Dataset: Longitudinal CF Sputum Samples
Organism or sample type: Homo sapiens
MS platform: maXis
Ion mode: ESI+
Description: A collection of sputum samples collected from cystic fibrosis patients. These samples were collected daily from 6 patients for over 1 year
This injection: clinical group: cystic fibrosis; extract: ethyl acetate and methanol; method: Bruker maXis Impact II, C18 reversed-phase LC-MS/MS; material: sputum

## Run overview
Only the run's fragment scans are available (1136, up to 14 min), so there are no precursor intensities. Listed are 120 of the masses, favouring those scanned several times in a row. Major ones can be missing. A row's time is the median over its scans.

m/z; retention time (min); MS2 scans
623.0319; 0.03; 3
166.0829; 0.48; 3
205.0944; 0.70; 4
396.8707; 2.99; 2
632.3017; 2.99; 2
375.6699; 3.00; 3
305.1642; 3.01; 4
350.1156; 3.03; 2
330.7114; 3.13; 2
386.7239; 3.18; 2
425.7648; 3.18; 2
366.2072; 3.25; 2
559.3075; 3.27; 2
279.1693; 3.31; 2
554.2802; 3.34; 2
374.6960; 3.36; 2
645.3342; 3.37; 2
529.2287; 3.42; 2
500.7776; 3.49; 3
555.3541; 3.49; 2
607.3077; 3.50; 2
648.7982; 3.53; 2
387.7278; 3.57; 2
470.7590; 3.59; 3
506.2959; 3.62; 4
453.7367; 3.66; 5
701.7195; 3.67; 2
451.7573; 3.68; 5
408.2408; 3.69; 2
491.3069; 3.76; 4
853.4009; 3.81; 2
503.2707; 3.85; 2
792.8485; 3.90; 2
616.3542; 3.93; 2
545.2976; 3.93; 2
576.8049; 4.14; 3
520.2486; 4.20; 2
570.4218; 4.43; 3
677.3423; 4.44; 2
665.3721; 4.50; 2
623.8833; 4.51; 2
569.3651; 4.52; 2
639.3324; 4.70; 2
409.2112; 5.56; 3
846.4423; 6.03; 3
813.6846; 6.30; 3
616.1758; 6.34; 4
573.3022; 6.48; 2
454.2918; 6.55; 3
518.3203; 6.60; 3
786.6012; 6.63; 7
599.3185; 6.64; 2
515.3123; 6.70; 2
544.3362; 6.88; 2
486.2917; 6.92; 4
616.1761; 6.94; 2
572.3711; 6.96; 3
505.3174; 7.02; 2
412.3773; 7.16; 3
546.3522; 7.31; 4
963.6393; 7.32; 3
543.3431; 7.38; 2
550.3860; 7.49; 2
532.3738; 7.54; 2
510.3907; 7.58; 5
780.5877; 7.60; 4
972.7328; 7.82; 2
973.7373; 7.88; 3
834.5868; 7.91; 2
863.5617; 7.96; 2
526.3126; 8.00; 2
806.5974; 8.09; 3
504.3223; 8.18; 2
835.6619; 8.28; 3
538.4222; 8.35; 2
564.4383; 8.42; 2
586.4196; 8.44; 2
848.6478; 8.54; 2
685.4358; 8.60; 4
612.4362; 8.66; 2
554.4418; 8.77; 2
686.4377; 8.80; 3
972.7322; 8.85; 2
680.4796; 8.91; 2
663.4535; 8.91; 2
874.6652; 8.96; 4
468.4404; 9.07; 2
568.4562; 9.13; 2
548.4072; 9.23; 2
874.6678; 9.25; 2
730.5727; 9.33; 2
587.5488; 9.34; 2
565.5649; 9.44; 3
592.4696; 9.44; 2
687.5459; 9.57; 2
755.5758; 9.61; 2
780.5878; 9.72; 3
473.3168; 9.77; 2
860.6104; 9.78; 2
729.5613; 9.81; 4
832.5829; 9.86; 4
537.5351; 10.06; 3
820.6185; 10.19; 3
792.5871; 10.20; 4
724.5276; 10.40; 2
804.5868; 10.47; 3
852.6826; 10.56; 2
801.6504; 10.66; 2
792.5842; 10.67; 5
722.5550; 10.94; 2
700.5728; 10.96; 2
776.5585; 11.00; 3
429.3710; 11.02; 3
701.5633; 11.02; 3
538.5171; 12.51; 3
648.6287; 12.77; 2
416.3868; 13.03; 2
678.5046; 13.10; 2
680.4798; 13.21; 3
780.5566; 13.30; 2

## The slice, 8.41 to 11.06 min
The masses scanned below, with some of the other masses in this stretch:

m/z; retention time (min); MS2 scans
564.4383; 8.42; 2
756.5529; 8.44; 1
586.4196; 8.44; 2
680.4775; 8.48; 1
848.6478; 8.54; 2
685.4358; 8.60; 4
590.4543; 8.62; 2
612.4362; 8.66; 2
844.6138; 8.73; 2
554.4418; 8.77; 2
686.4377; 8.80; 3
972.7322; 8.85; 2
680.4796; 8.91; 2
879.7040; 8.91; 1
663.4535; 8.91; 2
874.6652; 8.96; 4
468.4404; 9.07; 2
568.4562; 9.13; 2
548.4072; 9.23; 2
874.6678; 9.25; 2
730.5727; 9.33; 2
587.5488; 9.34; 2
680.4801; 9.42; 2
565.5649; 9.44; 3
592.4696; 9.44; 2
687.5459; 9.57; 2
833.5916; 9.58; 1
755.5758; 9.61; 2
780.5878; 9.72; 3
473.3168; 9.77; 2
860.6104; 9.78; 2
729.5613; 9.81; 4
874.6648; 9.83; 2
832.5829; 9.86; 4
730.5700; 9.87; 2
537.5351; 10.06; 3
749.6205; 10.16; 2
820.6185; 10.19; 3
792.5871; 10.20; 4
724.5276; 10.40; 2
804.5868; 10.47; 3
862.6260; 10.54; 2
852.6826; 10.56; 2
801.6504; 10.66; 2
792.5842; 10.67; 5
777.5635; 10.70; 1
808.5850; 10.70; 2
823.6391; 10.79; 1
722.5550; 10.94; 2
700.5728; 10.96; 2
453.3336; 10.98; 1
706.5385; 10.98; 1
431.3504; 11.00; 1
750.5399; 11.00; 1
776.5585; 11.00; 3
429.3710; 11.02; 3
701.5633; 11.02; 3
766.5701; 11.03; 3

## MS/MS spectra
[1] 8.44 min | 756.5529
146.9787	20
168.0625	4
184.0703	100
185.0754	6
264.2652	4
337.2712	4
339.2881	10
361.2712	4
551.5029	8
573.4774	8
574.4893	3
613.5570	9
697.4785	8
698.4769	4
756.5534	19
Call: The ion is C42H79NO8P+.

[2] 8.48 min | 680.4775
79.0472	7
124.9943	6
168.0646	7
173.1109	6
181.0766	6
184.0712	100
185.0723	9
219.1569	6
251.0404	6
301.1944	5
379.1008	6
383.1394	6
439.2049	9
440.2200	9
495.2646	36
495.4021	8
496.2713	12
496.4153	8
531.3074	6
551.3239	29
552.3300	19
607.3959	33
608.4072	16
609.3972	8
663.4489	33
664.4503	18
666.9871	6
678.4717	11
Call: The ion is C42H67NO4P+.
Assigned peaks:
  664.4503 C41H63NO4P+ loss of CH4
  663.4489 C42H64O4P+ loss of NH3
  551.3239 C34H48O4P+ loss of C8H19N
  495.2646 C30H40O4P+ loss of C12H27N
  439.2049 C26H32O4P+
  383.1394 C22H24O4P+

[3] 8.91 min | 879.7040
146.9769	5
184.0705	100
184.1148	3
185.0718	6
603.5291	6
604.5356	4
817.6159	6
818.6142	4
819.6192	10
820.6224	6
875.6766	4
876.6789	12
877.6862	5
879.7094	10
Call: Tentative composition C52H97NO7P+. The selected precursor is its M+1 isotope peak.

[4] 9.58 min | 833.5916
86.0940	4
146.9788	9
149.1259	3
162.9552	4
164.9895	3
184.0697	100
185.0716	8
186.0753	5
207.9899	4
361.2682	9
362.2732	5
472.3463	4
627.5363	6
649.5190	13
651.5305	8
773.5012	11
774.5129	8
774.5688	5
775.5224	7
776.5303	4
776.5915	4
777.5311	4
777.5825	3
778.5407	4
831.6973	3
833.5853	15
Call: Tentative composition C48H83NO8P+. The selected precursor is its M+1 isotope peak.

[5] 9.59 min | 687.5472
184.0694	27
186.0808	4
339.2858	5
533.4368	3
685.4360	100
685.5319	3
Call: Tentative composition C38H76N2O6P+. A better scan would help confirm this. Much of the strong signal is not assigned to this ion.

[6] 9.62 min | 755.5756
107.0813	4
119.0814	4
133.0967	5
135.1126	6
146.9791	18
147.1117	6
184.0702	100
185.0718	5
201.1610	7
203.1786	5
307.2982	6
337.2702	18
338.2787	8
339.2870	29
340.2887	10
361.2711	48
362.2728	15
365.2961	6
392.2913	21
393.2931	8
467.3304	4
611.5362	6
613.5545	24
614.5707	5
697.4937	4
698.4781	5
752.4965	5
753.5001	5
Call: Tentative composition C43H81NO7P+. The selected precursor is its M+1 isotope peak.

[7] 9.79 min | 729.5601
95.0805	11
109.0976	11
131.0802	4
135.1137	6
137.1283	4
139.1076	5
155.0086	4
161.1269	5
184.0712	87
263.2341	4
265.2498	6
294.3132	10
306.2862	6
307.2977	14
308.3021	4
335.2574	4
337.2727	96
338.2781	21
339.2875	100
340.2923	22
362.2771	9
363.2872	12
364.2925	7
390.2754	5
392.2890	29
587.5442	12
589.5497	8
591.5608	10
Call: The ion is C41H79NO7P+. Likely class: Glycerophospholipids. The selected precursor is its M+1 isotope peak.

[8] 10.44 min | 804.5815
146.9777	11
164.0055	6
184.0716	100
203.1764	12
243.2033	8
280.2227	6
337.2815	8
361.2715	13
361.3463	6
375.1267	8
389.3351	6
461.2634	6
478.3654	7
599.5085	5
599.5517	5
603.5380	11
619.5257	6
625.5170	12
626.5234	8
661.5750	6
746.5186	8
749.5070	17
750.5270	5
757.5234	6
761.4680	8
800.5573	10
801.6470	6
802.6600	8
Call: Tentative composition C47H83NO7P+.
Assigned peaks:
  603.5380 C39H71O4+
  461.2634 C23H42O7P+
  361.3463 C25H45O+
  361.2715 C23H37O3+

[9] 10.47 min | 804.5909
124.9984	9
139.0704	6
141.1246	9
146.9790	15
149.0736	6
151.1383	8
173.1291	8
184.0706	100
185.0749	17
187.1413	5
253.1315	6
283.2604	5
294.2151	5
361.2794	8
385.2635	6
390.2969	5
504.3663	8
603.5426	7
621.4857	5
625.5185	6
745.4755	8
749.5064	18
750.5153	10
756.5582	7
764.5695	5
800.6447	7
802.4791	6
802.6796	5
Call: The ion is C47H83NO7P+. A better scan would help confirm this.

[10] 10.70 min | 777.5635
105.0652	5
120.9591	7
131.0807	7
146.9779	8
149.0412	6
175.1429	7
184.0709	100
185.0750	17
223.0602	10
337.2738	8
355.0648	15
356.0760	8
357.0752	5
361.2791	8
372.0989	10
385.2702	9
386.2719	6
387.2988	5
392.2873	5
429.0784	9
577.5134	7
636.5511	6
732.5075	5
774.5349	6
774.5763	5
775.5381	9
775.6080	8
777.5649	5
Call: Tentative composition C45H79NO7P+. The selected precursor is its M+1 isotope peak.

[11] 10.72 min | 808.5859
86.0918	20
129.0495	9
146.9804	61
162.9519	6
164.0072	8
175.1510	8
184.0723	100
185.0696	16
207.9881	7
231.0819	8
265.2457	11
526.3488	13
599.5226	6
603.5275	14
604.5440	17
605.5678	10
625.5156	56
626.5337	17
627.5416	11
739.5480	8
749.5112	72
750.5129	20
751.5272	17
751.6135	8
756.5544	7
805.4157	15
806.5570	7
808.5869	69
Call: Probably PC 38:5, C46H82NO8P, as [M+H]+.
Assigned peaks:
  808.5869 C46H83NO8P+ (precursor)
  756.5544 C42H79NO8P+ loss of C4H4
  751.5272 C43H76O8P+ loss of C3H7N
  749.5112 C43H74O8P+ loss of C3H9N
  605.5678 C43H73O+
  526.3488 C25H53NO8P+
  231.0819 C17H11O+

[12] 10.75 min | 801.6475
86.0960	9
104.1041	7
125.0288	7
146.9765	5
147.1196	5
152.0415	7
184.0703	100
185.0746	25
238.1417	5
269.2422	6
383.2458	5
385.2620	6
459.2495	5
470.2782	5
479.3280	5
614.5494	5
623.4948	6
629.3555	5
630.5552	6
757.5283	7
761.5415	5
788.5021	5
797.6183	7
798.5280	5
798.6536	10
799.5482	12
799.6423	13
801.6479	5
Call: The ion is C45H90N2O7P+.

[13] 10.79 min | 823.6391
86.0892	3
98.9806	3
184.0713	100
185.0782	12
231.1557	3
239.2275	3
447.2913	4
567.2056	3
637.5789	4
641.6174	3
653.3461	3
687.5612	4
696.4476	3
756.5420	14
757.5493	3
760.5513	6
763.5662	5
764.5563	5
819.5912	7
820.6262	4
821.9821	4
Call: Probably PC O-40:5, C48H88NO7P, as [M+H]+. The selected precursor is its M+1 isotope peak.

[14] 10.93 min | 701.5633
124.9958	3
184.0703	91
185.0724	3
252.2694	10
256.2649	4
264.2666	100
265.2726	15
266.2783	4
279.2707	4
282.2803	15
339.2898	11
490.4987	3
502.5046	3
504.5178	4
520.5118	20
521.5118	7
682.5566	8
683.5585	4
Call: C39H78N2O6P+; most likely C39H77N2O6P as [M+H]+. No structure assigned. A better scan would help confirm this.
Assigned peaks:
  282.2803 C18H36NO+
  264.2666 C18H34N+
  252.2694 C17H34N+

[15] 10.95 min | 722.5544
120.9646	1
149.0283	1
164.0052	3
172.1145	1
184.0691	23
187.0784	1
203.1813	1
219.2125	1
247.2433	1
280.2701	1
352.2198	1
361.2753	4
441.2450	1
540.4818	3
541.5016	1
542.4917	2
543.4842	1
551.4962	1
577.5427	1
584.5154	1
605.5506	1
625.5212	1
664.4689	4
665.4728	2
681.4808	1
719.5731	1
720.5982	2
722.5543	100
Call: The ion is C40H77NNaO8+. Likely class: Sphingolipids. Another ion of the same compound would help confirm this.
Assigned peaks:
  722.5543 C40H77NNaO8+ (precursor)
  664.4689 C36H67NNaO8+ loss of C4H10
  551.4962 C33H68NaO4+ loss of C7H9NO4
  542.4917 C34H65NNaO2+ loss of C6H12O6
  441.2450 C21H38NaO8+
  247.2433 C18H31+

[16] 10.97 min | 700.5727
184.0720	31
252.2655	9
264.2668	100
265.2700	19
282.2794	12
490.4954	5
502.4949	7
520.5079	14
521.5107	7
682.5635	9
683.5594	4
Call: Fragments are those of a hexosylceramide. Mass fits HexCer 18:1;O2/16:0, C40H77NO8, as [M+H]+. Double-bond positions are not determined.
Assigned peaks:
  682.5635 C40H76NO7+ loss of H2O
  521.5107 C38H65+
  520.5079 C34H66NO2+ loss of C6H12O6
  502.4949 C34H64NO+ loss of C6H14O7
  490.4954 C33H64NO+
  282.2794 C18H36NO+
  264.2668 C18H34N+
  252.2655 C17H34N+

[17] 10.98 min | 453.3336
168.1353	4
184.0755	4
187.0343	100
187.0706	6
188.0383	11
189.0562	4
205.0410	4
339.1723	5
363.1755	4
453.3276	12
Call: Tentative composition C28H46NaO3+. Another ion of the same compound would help confirm this. Much of the strong signal is not assigned to this ion.

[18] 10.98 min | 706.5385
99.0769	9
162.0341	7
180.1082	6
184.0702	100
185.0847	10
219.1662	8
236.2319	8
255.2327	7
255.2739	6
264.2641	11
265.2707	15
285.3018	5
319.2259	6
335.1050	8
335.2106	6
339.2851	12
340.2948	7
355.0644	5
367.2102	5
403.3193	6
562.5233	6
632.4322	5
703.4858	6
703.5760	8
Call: Tentative composition C38H77NO8P+.

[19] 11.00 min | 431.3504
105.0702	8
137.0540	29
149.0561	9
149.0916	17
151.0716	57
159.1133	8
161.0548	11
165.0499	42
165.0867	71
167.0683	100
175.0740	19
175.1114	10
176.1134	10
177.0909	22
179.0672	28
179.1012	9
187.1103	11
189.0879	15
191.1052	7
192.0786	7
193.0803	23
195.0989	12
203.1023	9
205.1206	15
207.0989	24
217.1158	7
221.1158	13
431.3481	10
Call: Tentative composition C28H47O3+. A better scan would help confirm this. Much of the strong signal is not assigned to this ion.

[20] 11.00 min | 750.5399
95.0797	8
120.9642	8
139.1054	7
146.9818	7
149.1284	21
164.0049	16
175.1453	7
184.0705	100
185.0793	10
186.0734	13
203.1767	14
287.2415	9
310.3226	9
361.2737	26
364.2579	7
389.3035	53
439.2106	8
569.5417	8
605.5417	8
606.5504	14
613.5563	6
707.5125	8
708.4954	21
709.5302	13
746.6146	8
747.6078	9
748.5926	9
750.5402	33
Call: Tentative composition C43H77NO7P+.

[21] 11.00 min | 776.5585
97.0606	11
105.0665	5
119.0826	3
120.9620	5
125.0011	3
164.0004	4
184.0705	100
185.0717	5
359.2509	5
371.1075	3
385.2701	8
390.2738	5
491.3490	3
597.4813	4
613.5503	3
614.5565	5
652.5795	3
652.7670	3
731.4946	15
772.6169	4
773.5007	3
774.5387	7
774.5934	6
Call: Tentative composition C45H79NO7P+.

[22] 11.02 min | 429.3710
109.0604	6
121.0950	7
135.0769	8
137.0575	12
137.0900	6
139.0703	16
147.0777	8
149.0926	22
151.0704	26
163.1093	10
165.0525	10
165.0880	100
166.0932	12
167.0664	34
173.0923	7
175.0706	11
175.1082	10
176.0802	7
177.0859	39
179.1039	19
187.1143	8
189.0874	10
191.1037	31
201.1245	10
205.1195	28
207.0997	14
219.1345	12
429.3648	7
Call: The ion is C29H49O2+. A better scan would help confirm this. Much of the strong signal is not assigned to this ion.

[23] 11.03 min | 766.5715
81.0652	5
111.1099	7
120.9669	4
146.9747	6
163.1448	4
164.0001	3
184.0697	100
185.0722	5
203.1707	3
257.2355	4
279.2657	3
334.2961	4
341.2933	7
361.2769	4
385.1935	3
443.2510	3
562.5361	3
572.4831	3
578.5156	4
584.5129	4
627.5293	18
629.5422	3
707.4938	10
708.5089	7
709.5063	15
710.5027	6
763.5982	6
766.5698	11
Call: The ion is C44H81NO7P+.

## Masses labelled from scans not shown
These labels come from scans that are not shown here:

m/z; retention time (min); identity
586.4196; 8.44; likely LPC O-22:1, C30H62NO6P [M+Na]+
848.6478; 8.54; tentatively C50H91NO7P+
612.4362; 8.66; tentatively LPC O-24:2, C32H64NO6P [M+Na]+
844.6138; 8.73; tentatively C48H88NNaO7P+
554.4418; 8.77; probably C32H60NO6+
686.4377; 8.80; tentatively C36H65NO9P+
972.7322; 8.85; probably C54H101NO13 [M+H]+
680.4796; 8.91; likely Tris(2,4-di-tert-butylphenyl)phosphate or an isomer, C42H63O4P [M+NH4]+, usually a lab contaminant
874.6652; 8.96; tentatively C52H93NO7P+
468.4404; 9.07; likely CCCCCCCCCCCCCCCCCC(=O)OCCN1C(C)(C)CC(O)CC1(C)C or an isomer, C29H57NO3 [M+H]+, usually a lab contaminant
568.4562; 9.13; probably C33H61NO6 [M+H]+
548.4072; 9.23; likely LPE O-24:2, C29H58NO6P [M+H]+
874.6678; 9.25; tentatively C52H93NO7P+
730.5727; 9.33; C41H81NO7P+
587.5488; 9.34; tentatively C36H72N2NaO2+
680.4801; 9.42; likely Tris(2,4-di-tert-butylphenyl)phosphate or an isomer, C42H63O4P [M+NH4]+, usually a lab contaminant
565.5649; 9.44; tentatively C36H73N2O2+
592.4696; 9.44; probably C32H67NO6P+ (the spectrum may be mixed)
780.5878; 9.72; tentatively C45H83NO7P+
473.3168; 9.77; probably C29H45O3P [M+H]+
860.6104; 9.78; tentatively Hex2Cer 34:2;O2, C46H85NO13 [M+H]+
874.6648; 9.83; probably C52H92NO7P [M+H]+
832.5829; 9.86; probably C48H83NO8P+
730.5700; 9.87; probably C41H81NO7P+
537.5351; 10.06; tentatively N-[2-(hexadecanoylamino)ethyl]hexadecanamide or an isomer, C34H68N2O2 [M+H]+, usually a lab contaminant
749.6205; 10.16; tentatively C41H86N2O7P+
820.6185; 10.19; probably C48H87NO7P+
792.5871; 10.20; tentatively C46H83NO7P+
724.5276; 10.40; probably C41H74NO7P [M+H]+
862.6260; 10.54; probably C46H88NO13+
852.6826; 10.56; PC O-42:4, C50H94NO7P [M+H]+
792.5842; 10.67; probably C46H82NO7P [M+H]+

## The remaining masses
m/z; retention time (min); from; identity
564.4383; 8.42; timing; probably [M+H]+ of the molecule that gives 586.4196 (likely LPC O-22:1)
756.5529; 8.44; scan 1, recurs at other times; probably C42H79NO8P+ (perhaps background, or a peak's tail)
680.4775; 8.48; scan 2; C42H67NO4P+
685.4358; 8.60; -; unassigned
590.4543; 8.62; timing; probably [M+H]+ of the molecule that gives 612.4362 (tentatively LPC O-24:2)
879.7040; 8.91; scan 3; perhaps an isotope peak of C52H97NO7P+
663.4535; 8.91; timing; probably [M+H]+ of the molecule that gives 680.4796 (likely Tris(2,4-di-tert-butylphenyl)phosphate or an isomer), usually a lab contaminant
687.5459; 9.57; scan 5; tentatively C38H76N2O6P+ (the spectrum may be mixed)
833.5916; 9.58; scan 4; perhaps an isotope peak of C48H83NO8P+
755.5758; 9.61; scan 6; perhaps an isotope peak of C43H81NO7P+
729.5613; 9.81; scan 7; perhaps an isotope peak of C41H79NO7P+
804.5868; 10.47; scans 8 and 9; tentatively C47H83NO7P+
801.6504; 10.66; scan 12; probably C45H90N2O7P+
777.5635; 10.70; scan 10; perhaps an isotope peak of C45H79NO7P+
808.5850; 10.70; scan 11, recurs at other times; likely PC 38:5, C46H82NO8P [M+H]+ (perhaps background, or a peak's tail)
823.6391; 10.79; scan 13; perhaps an isotope peak of C48H89NO7P+
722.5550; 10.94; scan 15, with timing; probably [M+Na]+ of the molecule that gives 700.5728 (HexCer 18:1;O2/16:0)
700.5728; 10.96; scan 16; HexCer 18:1;O2/16:0, C40H77NO8 [M+H]+
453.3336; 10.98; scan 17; tentatively C28H46NaO3+ (the spectrum may be mixed)
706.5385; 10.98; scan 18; tentatively C38H77NO8P+
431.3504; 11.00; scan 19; tentatively C28H47O3+ (the spectrum may be mixed)
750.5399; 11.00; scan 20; tentatively C43H77NO7P+
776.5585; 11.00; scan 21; tentatively C45H79NO7P+
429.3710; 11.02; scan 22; probably C29H49O2+ (the spectrum may be mixed)
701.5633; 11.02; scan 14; probably C39H77N2O6P [M+H]+
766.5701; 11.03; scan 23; probably C44H81NO7P+

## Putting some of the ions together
- At 8.44 min, 2 masses probably come from one molecule, likely LPC O-22:1 (C30H62NO6P): 586.4196 [M+Na]+ and 564.4383 [M+H]+.
- At 8.66 min, 2 masses probably come from one molecule, tentatively LPC O-24:2 (C32H64NO6P): 612.4362 [M+Na]+ and 590.4543 [M+H]+.
- At 8.91 min, 2 masses probably come from one molecule, likely Tris(2,4-di-tert-butylphenyl)phosphate or an isomer (C42H63O4P), usually a lab contaminant: 680.4796 [M+NH4]+ and 663.4535 [M+H]+.
- At 10.96 min, 2 masses probably come from one molecule, HexCer 18:1;O2/16:0 (C40H77NO8): 700.5728 [M+H]+ and 722.5550 [M+Na]+.